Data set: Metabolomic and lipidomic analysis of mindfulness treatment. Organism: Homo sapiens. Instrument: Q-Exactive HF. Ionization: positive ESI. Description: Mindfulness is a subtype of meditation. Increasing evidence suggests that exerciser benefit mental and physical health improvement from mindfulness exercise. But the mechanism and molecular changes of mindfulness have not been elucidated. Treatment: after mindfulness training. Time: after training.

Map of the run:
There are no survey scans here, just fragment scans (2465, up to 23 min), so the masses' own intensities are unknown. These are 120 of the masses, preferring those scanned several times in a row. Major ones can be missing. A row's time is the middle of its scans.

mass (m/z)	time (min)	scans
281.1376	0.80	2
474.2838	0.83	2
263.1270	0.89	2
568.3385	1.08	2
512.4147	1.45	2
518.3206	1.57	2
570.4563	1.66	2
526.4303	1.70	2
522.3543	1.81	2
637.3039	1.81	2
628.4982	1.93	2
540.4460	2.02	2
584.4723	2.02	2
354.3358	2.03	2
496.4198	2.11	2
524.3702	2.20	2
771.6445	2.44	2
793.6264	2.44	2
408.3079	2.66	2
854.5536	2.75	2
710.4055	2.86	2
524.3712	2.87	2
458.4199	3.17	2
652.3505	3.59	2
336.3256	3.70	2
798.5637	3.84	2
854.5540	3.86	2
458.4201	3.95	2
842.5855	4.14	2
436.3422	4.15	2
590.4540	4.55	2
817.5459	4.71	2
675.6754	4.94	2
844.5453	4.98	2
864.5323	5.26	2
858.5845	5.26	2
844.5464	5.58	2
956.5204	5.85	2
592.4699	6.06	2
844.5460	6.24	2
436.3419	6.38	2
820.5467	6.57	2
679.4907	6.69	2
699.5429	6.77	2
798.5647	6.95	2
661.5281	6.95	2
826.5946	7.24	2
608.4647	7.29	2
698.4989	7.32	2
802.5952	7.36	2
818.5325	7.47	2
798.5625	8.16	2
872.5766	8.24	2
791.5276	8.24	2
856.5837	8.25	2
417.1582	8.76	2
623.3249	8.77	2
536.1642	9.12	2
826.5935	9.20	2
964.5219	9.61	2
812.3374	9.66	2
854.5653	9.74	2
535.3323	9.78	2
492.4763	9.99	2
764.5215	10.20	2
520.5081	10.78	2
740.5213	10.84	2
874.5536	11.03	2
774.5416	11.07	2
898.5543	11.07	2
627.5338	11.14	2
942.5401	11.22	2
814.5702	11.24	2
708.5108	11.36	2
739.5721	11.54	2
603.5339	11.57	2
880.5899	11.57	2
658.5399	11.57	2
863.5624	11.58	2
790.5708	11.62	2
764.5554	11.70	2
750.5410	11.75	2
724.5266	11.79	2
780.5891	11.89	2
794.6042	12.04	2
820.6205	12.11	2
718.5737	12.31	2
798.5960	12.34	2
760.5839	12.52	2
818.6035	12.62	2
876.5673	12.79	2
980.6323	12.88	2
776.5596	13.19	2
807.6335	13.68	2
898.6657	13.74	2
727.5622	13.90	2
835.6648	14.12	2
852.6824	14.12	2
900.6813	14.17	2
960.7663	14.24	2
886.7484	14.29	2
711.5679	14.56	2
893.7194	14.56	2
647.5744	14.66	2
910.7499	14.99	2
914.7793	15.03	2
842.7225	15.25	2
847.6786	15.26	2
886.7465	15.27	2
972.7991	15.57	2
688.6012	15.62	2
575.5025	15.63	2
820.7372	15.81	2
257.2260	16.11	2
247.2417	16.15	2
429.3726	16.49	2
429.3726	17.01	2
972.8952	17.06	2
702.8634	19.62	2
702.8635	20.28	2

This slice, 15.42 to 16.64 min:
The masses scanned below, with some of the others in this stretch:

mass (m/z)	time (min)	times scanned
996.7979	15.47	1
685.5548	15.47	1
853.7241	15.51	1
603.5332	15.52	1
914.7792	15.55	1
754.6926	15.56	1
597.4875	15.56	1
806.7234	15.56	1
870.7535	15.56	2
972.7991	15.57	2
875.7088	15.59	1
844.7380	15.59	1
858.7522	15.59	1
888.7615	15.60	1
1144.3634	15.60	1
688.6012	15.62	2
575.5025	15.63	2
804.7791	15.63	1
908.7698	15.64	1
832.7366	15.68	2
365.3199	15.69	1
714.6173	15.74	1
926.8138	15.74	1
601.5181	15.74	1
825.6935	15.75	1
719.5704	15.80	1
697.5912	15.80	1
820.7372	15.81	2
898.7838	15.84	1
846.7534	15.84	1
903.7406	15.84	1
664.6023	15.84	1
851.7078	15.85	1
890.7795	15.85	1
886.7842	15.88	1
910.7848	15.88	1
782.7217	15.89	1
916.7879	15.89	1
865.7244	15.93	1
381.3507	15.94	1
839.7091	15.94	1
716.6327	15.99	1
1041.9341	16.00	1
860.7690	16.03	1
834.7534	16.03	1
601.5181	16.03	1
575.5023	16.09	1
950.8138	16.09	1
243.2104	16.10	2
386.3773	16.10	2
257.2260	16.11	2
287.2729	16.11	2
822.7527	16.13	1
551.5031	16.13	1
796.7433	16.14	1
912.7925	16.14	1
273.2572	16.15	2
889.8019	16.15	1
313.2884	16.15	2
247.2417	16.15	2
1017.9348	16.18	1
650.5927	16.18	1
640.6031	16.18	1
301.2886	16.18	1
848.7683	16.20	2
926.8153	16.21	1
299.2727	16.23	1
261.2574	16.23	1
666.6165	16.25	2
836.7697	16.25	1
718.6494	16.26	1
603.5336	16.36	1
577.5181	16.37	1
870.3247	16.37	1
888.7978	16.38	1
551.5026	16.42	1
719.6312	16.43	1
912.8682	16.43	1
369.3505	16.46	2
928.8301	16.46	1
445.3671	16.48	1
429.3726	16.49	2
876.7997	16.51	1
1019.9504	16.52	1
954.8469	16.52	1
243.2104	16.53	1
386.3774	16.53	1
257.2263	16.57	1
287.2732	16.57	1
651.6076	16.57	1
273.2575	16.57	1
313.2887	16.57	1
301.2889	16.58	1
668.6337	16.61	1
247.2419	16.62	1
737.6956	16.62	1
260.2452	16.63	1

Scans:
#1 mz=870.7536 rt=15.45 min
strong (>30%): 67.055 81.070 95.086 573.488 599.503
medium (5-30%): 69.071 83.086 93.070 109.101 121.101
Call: Level 3: TG 52:5 | C55H96O6 | [M+NH4]+. Sum composition; the individual chains are not resolved.
Peak assignments:
- m/z 67.055 C5H7+
- m/z 69.071 C5H9+
- m/z 81.070 C6H9+
- m/z 83.086 C6H11+
- m/z 93.070 C7H9+
- m/z 95.086 C7H11+
- m/z 109.101 C8H13+
- m/z 121.101 C9H13+
- m/z 573.488 C37H65O4+
- m/z 599.503 C39H67O4+

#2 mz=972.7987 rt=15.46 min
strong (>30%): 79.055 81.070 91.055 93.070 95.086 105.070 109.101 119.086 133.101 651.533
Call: Lipid: TG 60:10 (C63H102O6, [M+NH4]+).
Peak assignments:
- m/z 79.055 C6H7+
- m/z 81.070 C6H9+
- m/z 91.055 C7H7+
- m/z 93.070 C7H9+
- m/z 95.086 C7H11+
- m/z 105.070 C8H9+
- m/z 109.101 C8H13+
- m/z 119.086 C9H11+
- m/z 133.101 C10H13+

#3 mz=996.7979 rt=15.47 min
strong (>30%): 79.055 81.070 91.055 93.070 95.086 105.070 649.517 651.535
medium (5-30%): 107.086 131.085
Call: The ion is C65H106NO6+. (p = 1.00). Class: Glycerolipids.
Peak assignments:
- m/z 79.055 C6H7+
- m/z 81.070 C6H9+
- m/z 91.055 C7H7+
- m/z 93.070 C7H9+
- m/z 95.086 C7H11+
- m/z 105.070 C8H9+
- m/z 107.086 C8H11+
- m/z 131.085 C10H11+
- m/z 651.535 C43H71O4+

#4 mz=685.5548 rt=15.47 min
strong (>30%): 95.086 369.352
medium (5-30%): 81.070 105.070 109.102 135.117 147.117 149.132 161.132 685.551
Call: Candidate ion formulas, none certain: C47H73O3+ 0.51. If right, neutral C47H72O3, [M+H]+. Under C47H73O3+: fragment formulas: 369.352 C27H45+, 161.132 C12H17+, 149.132 C11H17+, 147.117 C11H15+, 135.117 C10H15+, 109.102 C8H13+, 105.070 C8H9+, 95.086 C7H11+, 81.070 C6H9+. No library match.

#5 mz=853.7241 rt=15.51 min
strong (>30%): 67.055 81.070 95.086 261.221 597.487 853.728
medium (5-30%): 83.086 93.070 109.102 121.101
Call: Elutes with scan 1, and together they fit one molecule, C55H96O6, as [M+NH4]+ there and [M+H]+ here. Without that clue: Ion C53H98NaO6+, likely [M+Na]+ of C53H98O6; structure open. (p = 0.71). Class: Glycerolipids.
Peak assignments:
- m/z 67.055 C5H7+
- m/z 81.070 C6H9+
- m/z 83.086 C6H11+
- m/z 93.070 C7H9+
- m/z 95.086 C7H11+
- m/z 109.102 C8H13+
- m/z 121.101 C9H13+
- m/z 261.221 C18H29O+
- m/z 597.487 C37H66NaO4+
- m/z 853.728 precursor

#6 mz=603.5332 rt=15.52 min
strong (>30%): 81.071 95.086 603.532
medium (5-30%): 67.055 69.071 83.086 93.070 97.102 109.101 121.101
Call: Candidate ion formulas, none certain: C39H71O4+ 0.87. If right, neutral C39H70O4, [M+H]+. Under C39H71O4+: fragments: 121.101 C9H13+, 109.101 C8H13+, 97.102 C7H13+, 95.086 C7H11+, 93.070 C7H9+, 83.086 C6H11+, 81.071 C6H9+, 69.071 C5H9+, 67.055 C5H7+. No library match.

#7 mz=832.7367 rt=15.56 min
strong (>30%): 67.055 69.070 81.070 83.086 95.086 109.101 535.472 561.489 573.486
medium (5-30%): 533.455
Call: Level 3: TG 49:3 | C52H94O6 | [M+NH4]+. Sum composition; the individual chains are not resolved.
Peak assignments:
- m/z 67.055 C5H7+
- m/z 69.070 C5H9+
- m/z 81.070 C6H9+
- m/z 83.086 C6H11+
- m/z 95.086 C7H11+
- m/z 109.101 C8H13+
- m/z 535.472 C34H63O4+
- m/z 561.489 C36H65O4+

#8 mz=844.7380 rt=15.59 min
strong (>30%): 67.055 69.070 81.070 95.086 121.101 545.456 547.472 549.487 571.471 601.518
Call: Level 3: TG 50:4 | C53H94O6 | [M+NH4]+.
Peak assignments:
- m/z 67.055 C5H7+
- m/z 69.070 C5H9+
- m/z 81.070 C6H9+
- m/z 95.086 C7H11+
- m/z 121.101 C9H13+
- m/z 545.456 C35H61O4+
- m/z 547.472 C35H63O4+
- m/z 549.487 C35H65O4+
- m/z 571.471 C37H63O4+

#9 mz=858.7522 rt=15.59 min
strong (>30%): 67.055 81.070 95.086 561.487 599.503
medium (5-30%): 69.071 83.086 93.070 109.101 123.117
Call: Level 3: TG 51:4 | C54H96O6 | [M+NH4]+.
Peak assignments:
- m/z 67.055 C5H7+
- m/z 69.071 C5H9+
- m/z 81.070 C6H9+
- m/z 83.086 C6H11+
- m/z 93.070 C7H9+
- m/z 95.086 C7H11+
- m/z 109.101 C8H13+
- m/z 123.117 C9H15+
- m/z 561.487 C36H65O4+
- m/z 599.503 C39H67O4+

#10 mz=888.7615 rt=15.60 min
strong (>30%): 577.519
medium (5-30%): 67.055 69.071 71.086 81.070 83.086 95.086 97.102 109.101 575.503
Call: Ion C55H102NO7+, likely [M+NH4]+ of C55H98O7; structure open. (p = 0.93). Class: Glycerolipids.
Peak assignments:
- m/z 67.055 C5H7+
- m/z 69.071 C5H9+
- m/z 71.086 C5H11+
- m/z 81.070 C6H9+
- m/z 83.086 C6H11+
- m/z 95.086 C7H11+
- m/z 97.102 C7H13+
- m/z 109.101 C8H13+
- m/z 575.503 C37H67O4+
- m/z 577.519 C37H69O4+

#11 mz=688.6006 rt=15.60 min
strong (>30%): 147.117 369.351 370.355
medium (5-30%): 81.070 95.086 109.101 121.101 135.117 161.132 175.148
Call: Level 3: CE 20:5 | C47H74O2 | [M+NH4]+.
Peak assignments:
- m/z 81.070 C6H9+
- m/z 95.086 C7H11+
- m/z 109.101 C8H13+
- m/z 121.101 C9H13+
- m/z 135.117 C10H15+
- m/z 147.117 C11H15+
- m/z 161.132 C12H17+
- m/z 175.148 C13H19+

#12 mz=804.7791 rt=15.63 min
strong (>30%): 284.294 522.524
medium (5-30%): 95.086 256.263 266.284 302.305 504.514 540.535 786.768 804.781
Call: By mass alone: 95.086 C7H11+. No formula scored well. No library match.

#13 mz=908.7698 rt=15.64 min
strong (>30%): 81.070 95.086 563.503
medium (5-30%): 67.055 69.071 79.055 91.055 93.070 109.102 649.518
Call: [M+NH4]+ of TG 55:7, C58H98O6 (rule-based lipid annotation).
Peak assignments:
- m/z 67.055 C5H7+
- m/z 69.071 C5H9+
- m/z 79.055 C6H7+
- m/z 81.070 C6H9+
- m/z 91.055 C7H7+
- m/z 93.070 C7H9+
- m/z 95.086 C7H11+
- m/z 109.102 C8H13+
- m/z 563.503 C36H67O4+

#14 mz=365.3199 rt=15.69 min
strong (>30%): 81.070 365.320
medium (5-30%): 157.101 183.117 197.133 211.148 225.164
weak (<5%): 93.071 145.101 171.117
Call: Ion C27H41+, likely [M+H-2H2O]+ of C27H44O2; structure open. (p = 0.81). Class: Steroids and steroid derivatives.
Peak assignments:
- m/z 81.070 C6H9+
- m/z 93.071 C7H9+
- m/z 145.101 C11H13+
- m/z 157.101 C12H13+
- m/z 171.117 C13H15+
- m/z 183.117 C14H15+
- m/z 197.133 C15H17+
- m/z 211.148 C16H19+
- m/z 225.164 C17H21+
- m/z 365.320 precursor

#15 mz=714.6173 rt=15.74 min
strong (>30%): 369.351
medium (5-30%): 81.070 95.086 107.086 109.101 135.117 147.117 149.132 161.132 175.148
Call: [M+NH4]+ of CE 22:6, C49H76O2 (rule-based lipid annotation).
Peak assignments:
- m/z 81.070 C6H9+
- m/z 95.086 C7H11+
- m/z 107.086 C8H11+
- m/z 109.101 C8H13+
- m/z 135.117 C10H15+
- m/z 147.117 C11H15+
- m/z 149.132 C11H17+
- m/z 161.132 C12H17+
- m/z 175.148 C13H19+
- m/z 369.351 C27H45+

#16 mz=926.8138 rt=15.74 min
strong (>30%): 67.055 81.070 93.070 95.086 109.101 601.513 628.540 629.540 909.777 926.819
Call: Best ion formula, uncertain: C59H108NO6+. (p = 0.83).
Peak assignments:
- m/z 67.055 C5H7+
- m/z 81.070 C6H9+
- m/z 93.070 C7H9+
- m/z 95.086 C7H11+
- m/z 109.101 C8H13+
- m/z 629.540 C40H71NO4+•
- m/z 926.819 precursor

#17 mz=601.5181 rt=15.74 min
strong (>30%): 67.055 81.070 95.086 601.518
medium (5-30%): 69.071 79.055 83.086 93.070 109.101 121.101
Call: The ion is C39H69O4+. (p = 0.99). Class: Glycerolipids.
Peak assignments:
- m/z 67.055 C5H7+
- m/z 69.071 C5H9+
- m/z 79.055 C6H7+
- m/z 81.070 C6H9+
- m/z 83.086 C6H11+
- m/z 93.070 C7H9+
- m/z 95.086 C7H11+
- m/z 109.101 C8H13+
- m/z 121.101 C9H13+
- m/z 601.518 precursor

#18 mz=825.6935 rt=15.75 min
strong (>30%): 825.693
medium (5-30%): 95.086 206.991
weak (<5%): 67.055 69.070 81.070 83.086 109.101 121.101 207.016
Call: Ion C51H94NaO6+, likely [M+Na]+ of C51H94O6; structure open. (p = 0.85). Class: Glycerolipids. This scan alone may not settle the call.
Peak assignments:
- m/z 67.055 C5H7+
- m/z 69.070 C5H9+
- m/z 81.070 C6H9+
- m/z 83.086 C6H11+
- m/z 95.086 C7H11+
- m/z 109.101 C8H13+
- m/z 121.101 C9H13+
- m/z 206.991 C7H4NaO6+
- m/z 825.693 precursor

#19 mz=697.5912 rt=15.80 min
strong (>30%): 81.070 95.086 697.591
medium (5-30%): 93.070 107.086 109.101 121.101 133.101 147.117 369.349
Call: Comes out with scan 15, and the two masses fit one molecule, C49H76O2, as [M+NH4]+ there and [M+H]+ here. That would make the ion C49H77O2+.
Peak assignments:
- m/z 81.070 C6H9+
- m/z 93.070 C7H9+
- m/z 95.086 C7H11+
- m/z 107.086 C8H11+
- m/z 109.101 C8H13+
- m/z 121.101 C9H13+
- m/z 133.101 C10H13+
- m/z 147.117 C11H15+
- m/z 697.591 precursor

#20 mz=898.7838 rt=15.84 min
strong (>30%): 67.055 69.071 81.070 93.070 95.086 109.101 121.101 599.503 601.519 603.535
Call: Lipid: TG 54:5 (C57H100O6, [M+NH4]+).
Peak assignments:
- m/z 67.055 C5H7+
- m/z 69.071 C5H9+
- m/z 81.070 C6H9+
- m/z 93.070 C7H9+
- m/z 95.086 C7H11+
- m/z 109.101 C8H13+
- m/z 121.101 C9H13+
- m/z 599.503 C39H67O4+
- m/z 601.519 C39H69O4+
- m/z 603.535 C39H71O4+

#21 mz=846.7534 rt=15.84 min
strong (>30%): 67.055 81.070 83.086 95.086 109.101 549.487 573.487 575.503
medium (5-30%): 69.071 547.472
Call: Level 3: TG 50:3 | C53H96O6 | [M+NH4]+.
Peak assignments:
- m/z 67.055 C5H7+
- m/z 69.071 C5H9+
- m/z 81.070 C6H9+
- m/z 83.086 C6H11+
- m/z 95.086 C7H11+
- m/z 109.101 C8H13+
- m/z 547.472 C35H63O4+
- m/z 549.487 C35H65O4+
- m/z 573.487 C37H65O4+
- m/z 575.503 C37H67O4+

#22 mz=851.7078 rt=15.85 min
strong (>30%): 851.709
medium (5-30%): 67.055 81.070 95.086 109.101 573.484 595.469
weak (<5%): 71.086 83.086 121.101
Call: Elutes with scan 21, and the two masses fit one molecule, C53H96O6, as [M+NH4]+ there and [M+Na]+ here. The ion is then C53H96NaO6+.
Peak assignments:
- m/z 67.055 C5H7+
- m/z 71.086 C5H11+
- m/z 81.070 C6H9+
- m/z 83.086 C6H11+
- m/z 95.086 C7H11+
- m/z 109.101 C8H13+
- m/z 121.101 C9H13+
- m/z 595.469 C37H64NaO4+
- m/z 851.709 precursor

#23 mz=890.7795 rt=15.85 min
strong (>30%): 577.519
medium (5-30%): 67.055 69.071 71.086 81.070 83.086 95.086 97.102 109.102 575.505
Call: Ion C55H104NO7+, likely [M+NH4]+ of C55H100O7; structure open. (p = 0.92). Class: Glycerolipids.
Peak assignments:
- m/z 67.055 C5H7+
- m/z 69.071 C5H9+
- m/z 71.086 C5H11+
- m/z 81.070 C6H9+
- m/z 83.086 C6H11+
- m/z 95.086 C7H11+
- m/z 97.102 C7H13+
- m/z 109.102 C8H13+
- m/z 575.505 C37H67O4+
- m/z 577.519 C37H69O4+

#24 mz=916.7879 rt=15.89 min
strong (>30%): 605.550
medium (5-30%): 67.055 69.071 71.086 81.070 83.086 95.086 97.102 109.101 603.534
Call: By mass alone: 109.101 C8H13+, 97.102 C7H13+, 95.086 C7H11+, 83.086 C6H11+, 81.070 C6H9+, 71.086 C5H11+, 69.071 C5H9+, 67.055 C5H7+. No formula scored well. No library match.

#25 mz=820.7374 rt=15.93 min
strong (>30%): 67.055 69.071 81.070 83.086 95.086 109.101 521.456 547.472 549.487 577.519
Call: Appears at about the same time as scan 18, and together they fit one molecule, C51H94O6, as [M+Na]+ there and [M+NH4]+ here. Lipid: TG 48:2 (C51H94O6, [M+NH4]+).
Peak assignments:
- m/z 67.055 C5H7+
- m/z 69.071 C5H9+
- m/z 81.070 C6H9+
- m/z 83.086 C6H11+
- m/z 95.086 C7H11+
- m/z 109.101 C8H13+
- m/z 521.456 C33H61O4+
- m/z 547.472 C35H63O4+
- m/z 549.487 C35H65O4+
- m/z 577.519 C37H69O4+

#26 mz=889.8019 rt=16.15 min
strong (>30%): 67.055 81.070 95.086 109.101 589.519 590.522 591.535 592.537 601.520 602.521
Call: The ion is C56H106NO6+. (p = 0.97) Class: Glycerolipids. What was isolated is the M+1 isotope of that ion.

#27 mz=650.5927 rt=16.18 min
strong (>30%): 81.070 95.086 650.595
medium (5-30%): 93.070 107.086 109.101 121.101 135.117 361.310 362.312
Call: A weak lead: CE 18:2, C45H76O2, [M+H]+. What was isolated is the M+1 isotope of that ion. (p = 0.60)

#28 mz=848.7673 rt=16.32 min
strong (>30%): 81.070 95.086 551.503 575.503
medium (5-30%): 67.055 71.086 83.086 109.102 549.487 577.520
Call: [M+NH4]+ of TG 50:2, C53H98O6 (rule-based lipid annotation).
Peak assignments:
- m/z 67.055 C5H7+
- m/z 71.086 C5H11+
- m/z 81.070 C6H9+
- m/z 83.086 C6H11+
- m/z 95.086 C7H11+
- m/z 109.102 C8H13+
- m/z 549.487 C35H65O4+
- m/z 551.503 C35H67O4+
- m/z 575.503 C37H67O4+
- m/z 577.520 C37H69O4+

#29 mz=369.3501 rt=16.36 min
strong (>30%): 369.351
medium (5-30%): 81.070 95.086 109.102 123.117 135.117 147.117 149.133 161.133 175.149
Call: The ion is C27H45+. (p = 1.00). Class: Steroids and steroid derivatives. Possibly formed in the source.
Peak assignments:
- m/z 81.070 C6H9+
- m/z 95.086 C7H11+
- m/z 109.102 C8H13+
- m/z 123.117 C9H15+
- m/z 135.117 C10H15+
- m/z 147.117 C11H15+
- m/z 149.133 C11H17+
- m/z 161.133 C12H17+
- m/z 175.149 C13H19+
- m/z 369.351 precursor

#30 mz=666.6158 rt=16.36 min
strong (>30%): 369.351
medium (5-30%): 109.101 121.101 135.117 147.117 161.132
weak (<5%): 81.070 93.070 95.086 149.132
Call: [M+NH4]+ of CE 18:2, C45H76O2 (rule-based lipid annotation).
Peak assignments:
- m/z 81.070 C6H9+
- m/z 95.086 C7H11+
- m/z 109.101 C8H13+
- m/z 121.101 C9H13+
- m/z 135.117 C10H15+
- m/z 147.117 C11H15+
- m/z 161.132 C12H17+
- m/z 369.351 C27H45+

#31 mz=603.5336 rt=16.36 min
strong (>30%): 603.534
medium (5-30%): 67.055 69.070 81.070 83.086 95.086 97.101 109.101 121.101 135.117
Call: Ion C39H71O4+, likely [M+H-H2O]+ of C39H72O5; structure open. (p = 0.95). Class: Glycerolipids.
Peak assignments:
- m/z 67.055 C5H7+
- m/z 69.070 C5H9+
- m/z 81.070 C6H9+
- m/z 83.086 C6H11+
- m/z 95.086 C7H11+
- m/z 97.101 C7H13+
- m/z 109.101 C8H13+
- m/z 121.101 C9H13+
- m/z 135.117 C10H15+
- m/z 603.534 precursor

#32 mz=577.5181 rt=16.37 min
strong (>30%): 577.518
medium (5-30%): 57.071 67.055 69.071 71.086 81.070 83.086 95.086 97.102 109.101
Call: The ion is C37H69O4+. (p = 1.00). Class: Glycerolipids.
Peak assignments:
- m/z 57.071 C4H9+
- m/z 67.055 C5H7+
- m/z 69.071 C5H9+
- m/z 71.086 C5H11+
- m/z 81.070 C6H9+
- m/z 83.086 C6H11+
- m/z 95.086 C7H11+
- m/z 97.102 C7H13+
- m/z 109.101 C8H13+
- m/z 577.518 precursor

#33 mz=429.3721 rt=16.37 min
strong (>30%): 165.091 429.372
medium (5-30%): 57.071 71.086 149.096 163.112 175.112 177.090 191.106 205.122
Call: The ion is C29H49O2+. (p = 0.98). Class: Prenol lipids.
Possible structures for C29H48O2 [M+H]+ (probability):
- 26% Cc1c(C)c2c(c(C)c1O)CCC(C)(C=CCC(C)CCCC(C)CCCC(C)C)O2
- 74% something else
Peak assignments:
- m/z 57.071 C4H9+
- m/z 71.086 C5H11+
- m/z 149.096 C10H13O+
- m/z 163.112 C11H15O+
- m/z 165.091 C10H13O2+
- m/z 175.112 C12H15O+
- m/z 191.106 C12H15O2+
- m/z 205.122 C13H17O2+
- m/z 429.372 precursor

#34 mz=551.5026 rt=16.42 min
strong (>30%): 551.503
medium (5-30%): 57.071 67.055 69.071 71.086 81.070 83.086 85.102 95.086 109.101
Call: The ion is C35H67O4+. (p = 1.00). Class: Glycerolipids.
Peak assignments:
- m/z 57.071 C4H9+
- m/z 67.055 C5H7+
- m/z 69.071 C5H9+
- m/z 71.086 C5H11+
- m/z 81.070 C6H9+
- m/z 83.086 C6H11+
- m/z 85.102 C6H13+
- m/z 95.086 C7H11+
- m/z 109.101 C8H13+
- m/z 551.503 precursor

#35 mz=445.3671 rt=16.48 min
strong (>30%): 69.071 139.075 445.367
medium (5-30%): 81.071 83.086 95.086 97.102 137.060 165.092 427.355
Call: The ion is C29H49O3+. (p = 0.97).
Peak assignments:
- m/z 69.071 C5H9+
- m/z 81.071 C6H9+
- m/z 83.086 C6H11+
- m/z 95.086 C7H11+
- m/z 97.102 C7H13+
- m/z 137.060 C8H9O2+
- m/z 139.075 C8H11O2+
- m/z 165.092 C10H13O2+
- m/z 445.367 precursor

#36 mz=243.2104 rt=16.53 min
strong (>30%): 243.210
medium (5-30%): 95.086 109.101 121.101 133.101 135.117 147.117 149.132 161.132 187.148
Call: The ion is C18H27+. (p = 1.00).
Peak assignments:
- m/z 95.086 C7H11+
- m/z 109.101 C8H13+
- m/z 121.101 C9H13+
- m/z 133.101 C10H13+
- m/z 135.117 C10H15+
- m/z 147.117 C11H15+ (loss of C7H12)
- m/z 149.132 C11H17+ (loss of C7H10)
- m/z 161.132 C12H17+ (loss of C6H10)
- m/z 187.148 C14H19+ (loss of C4H8)
- m/z 243.210 precursor

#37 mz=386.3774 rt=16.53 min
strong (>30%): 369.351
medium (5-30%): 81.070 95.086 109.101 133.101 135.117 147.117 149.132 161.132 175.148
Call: The ion is C27H48N+. (p = 1.00). Class: Steroids and steroid derivatives.
Peak assignments:
- m/z 81.070 C6H9+
- m/z 95.086 C7H11+
- m/z 109.101 C8H13+
- m/z 133.101 C10H13+
- m/z 135.117 C10H15+
- m/z 147.117 C11H15+
- m/z 149.132 C11H17+
- m/z 161.132 C12H17+
- m/z 175.148 C13H19+
- m/z 369.351 C27H45+ (loss of NH3)

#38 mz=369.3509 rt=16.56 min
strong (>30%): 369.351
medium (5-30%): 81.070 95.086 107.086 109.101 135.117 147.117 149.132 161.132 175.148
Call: The ion is C27H45+. (p = 1.00). Class: Steroids and steroid derivatives. Possibly formed in the source.
Peak assignments:
- m/z 81.070 C6H9+
- m/z 95.086 C7H11+
- m/z 107.086 C8H11+
- m/z 109.101 C8H13+
- m/z 135.117 C10H15+
- m/z 147.117 C11H15+
- m/z 149.132 C11H17+
- m/z 161.132 C12H17+
- m/z 175.148 C13H19+
- m/z 369.351 precursor

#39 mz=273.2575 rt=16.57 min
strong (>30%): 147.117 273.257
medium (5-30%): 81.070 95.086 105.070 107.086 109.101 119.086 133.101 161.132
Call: The ion is C20H33+. (p = 1.00).
Peak assignments:
- m/z 81.070 C6H9+
- m/z 95.086 C7H11+
- m/z 105.070 C8H9+
- m/z 107.086 C8H11+
- m/z 109.101 C8H13+
- m/z 119.086 C9H11+
- m/z 133.101 C10H13+
- m/z 147.117 C11H15+
- m/z 161.132 C12H17+
- m/z 273.257 precursor

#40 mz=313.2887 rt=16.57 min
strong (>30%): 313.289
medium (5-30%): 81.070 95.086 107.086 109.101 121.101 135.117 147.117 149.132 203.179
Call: The ion is C23H37+. (p = 0.90).
Peak assignments:
- m/z 81.070 C6H9+
- m/z 95.086 C7H11+
- m/z 107.086 C8H11+
- m/z 109.101 C8H13+
- m/z 121.101 C9H13+
- m/z 135.117 C10H15+
- m/z 147.117 C11H15+
- m/z 149.132 C11H17+
- m/z 203.179 C15H23+
- m/z 313.289 precursor

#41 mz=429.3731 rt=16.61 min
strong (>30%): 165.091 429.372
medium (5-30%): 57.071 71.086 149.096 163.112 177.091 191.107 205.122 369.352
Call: The ion is C29H49O2+. (p = 0.99). Class: Prenol lipids.
Peak assignments:
- m/z 57.071 C4H9+
- m/z 71.086 C5H11+
- m/z 149.096 C10H13O+
- m/z 163.112 C11H15O+
- m/z 165.091 C10H13O2+
- m/z 177.091 C11H13O2+
- m/z 191.107 C12H15O2+
- m/z 205.122 C13H17O2+
- m/z 369.352 C27H45+ (loss of C2H4O2)
- m/z 429.372 precursor

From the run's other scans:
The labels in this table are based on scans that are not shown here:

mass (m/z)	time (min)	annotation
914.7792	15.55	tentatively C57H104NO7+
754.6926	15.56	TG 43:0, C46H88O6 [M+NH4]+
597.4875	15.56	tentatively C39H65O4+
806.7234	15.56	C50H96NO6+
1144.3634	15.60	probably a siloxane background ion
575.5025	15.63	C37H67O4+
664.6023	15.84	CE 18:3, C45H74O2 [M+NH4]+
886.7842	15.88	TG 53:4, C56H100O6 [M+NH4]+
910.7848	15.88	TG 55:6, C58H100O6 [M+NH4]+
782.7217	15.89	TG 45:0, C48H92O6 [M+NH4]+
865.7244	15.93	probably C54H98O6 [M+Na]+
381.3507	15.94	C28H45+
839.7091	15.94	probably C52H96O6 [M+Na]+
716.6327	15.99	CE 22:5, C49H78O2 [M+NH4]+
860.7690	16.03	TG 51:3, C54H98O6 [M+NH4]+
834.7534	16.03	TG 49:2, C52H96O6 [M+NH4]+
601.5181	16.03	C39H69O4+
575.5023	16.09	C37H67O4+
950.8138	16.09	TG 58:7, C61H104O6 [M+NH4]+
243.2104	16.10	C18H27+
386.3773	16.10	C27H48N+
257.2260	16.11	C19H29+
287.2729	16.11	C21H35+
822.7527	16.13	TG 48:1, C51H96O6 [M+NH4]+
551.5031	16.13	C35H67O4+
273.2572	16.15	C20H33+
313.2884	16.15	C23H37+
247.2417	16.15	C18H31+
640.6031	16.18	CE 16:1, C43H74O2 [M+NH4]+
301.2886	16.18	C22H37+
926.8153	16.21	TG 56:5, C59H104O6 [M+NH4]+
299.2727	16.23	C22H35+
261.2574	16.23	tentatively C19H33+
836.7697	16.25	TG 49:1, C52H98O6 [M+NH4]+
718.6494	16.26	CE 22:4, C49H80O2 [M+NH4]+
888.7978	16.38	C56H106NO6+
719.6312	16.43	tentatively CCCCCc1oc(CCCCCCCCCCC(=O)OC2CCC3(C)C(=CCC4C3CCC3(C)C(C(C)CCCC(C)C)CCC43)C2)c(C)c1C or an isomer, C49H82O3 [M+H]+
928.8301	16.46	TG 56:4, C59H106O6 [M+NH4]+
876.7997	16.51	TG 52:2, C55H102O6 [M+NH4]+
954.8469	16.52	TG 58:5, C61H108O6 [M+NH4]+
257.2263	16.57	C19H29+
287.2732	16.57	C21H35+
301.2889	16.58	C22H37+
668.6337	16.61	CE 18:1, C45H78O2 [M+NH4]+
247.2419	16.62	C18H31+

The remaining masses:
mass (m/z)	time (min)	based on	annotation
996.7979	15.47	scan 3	C65H106NO6+
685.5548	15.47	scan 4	not assigned
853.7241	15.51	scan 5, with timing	probably C53H98O6 [M+Na]+, though it may just be [M+H]+ of the molecule that gives 870.7535 (TG 52:5)
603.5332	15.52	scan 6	not assigned
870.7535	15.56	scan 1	TG 52:5, C55H96O6 [M+NH4]+
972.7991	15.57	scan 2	TG 60:10, C63H102O6 [M+NH4]+
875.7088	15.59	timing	probably [M+Na]+ of the molecule that gives 870.7535 (TG 52:5)
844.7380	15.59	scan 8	TG 50:4, C53H94O6 [M+NH4]+
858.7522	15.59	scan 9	TG 51:4, C54H96O6 [M+NH4]+
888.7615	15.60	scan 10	probably C55H98O7 [M+NH4]+
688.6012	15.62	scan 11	CE 20:5, C47H74O2 [M+NH4]+
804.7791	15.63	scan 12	not assigned
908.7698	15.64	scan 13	TG 55:7, C58H98O6 [M+NH4]+
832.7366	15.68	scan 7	TG 49:3, C52H94O6 [M+NH4]+
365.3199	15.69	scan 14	probably C27H44O2 [M+H-2H2O]+
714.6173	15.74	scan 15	CE 22:6, C49H76O2 [M+NH4]+
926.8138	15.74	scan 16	tentatively C59H108NO6+
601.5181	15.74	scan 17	C39H69O4+
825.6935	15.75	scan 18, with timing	probably [M+Na]+ of the molecule that gives 820.7372 (TG 48:2)
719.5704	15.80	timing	probably [M+Na]+ of the molecule that gives 714.6173 (CE 22:6)
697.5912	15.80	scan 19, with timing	probably [M+H]+ of the molecule that gives 714.6173 (CE 22:6)
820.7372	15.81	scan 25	TG 48:2, C51H94O6 [M+NH4]+
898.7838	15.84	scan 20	TG 54:5, C57H100O6 [M+NH4]+
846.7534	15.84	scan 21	TG 50:3, C53H96O6 [M+NH4]+
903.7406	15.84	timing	probably [M+Na]+ of the molecule that gives 898.7838 (TG 54:5)
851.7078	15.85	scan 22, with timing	probably [M+Na]+ of the molecule that gives 846.7534 (TG 50:3)
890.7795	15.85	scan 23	probably C55H100O7 [M+NH4]+
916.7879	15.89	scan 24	not assigned
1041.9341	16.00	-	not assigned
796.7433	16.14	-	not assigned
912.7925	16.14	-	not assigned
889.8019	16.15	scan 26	perhaps an isotope peak of C56H106NO6+
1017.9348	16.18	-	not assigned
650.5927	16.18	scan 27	perhaps an isotope peak of C45H77O2+
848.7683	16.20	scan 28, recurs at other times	TG 50:2, C53H98O6 [M+NH4]+ (perhaps background, or a peak's tail)
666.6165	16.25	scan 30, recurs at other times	CE 18:2, C45H76O2 [M+NH4]+ (perhaps background, or a peak's tail)
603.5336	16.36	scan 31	probably C39H72O5 [M+H-H2O]+
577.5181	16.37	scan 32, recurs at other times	C37H69O4+ (perhaps background, or a peak's tail)
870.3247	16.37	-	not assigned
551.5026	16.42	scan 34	C35H67O4+
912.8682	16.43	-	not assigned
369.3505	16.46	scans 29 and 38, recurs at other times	C27H45+ (perhaps background, or a peak's tail)
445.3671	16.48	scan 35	C29H49O3+
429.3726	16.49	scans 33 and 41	C29H49O2+
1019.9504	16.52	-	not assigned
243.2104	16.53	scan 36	C18H27+
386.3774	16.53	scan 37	C27H48N+
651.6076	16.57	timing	probably [M+H]+ of the molecule that gives 668.6337 (CE 18:1)
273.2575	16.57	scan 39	C20H33+
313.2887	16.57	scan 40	C23H37+
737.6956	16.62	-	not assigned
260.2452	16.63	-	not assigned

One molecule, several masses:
- At 15.56 min, 2 masses probably come from one molecule, TG 52:5 (C55H96O6): 870.7535 [M+NH4]+ and 875.7088 [M+Na]+.
- At 15.74 min, 3 masses probably come from one molecule, CE 22:6 (C49H76O2): 714.6173 [M+NH4]+, 697.5912 [M+H]+ and 719.5704 [M+Na]+.
- At 15.81 min, 2 masses probably come from one molecule, TG 48:2 (C51H94O6): 820.7372 [M+NH4]+ and 825.6935 [M+Na]+.
- At 15.84 min, 2 masses probably come from one molecule, TG 54:5 (C57H100O6): 898.7838 [M+NH4]+ and 903.7406 [M+Na]+.
- At 15.84 min, 2 masses probably come from one molecule, TG 50:3 (C53H96O6): 846.7534 [M+NH4]+ and 851.7078 [M+Na]+.
- At 16.61 min, 2 masses probably come from one molecule, CE 18:1 (C45H78O2): 668.6337 [M+NH4]+ and 651.6076 [M+H]+.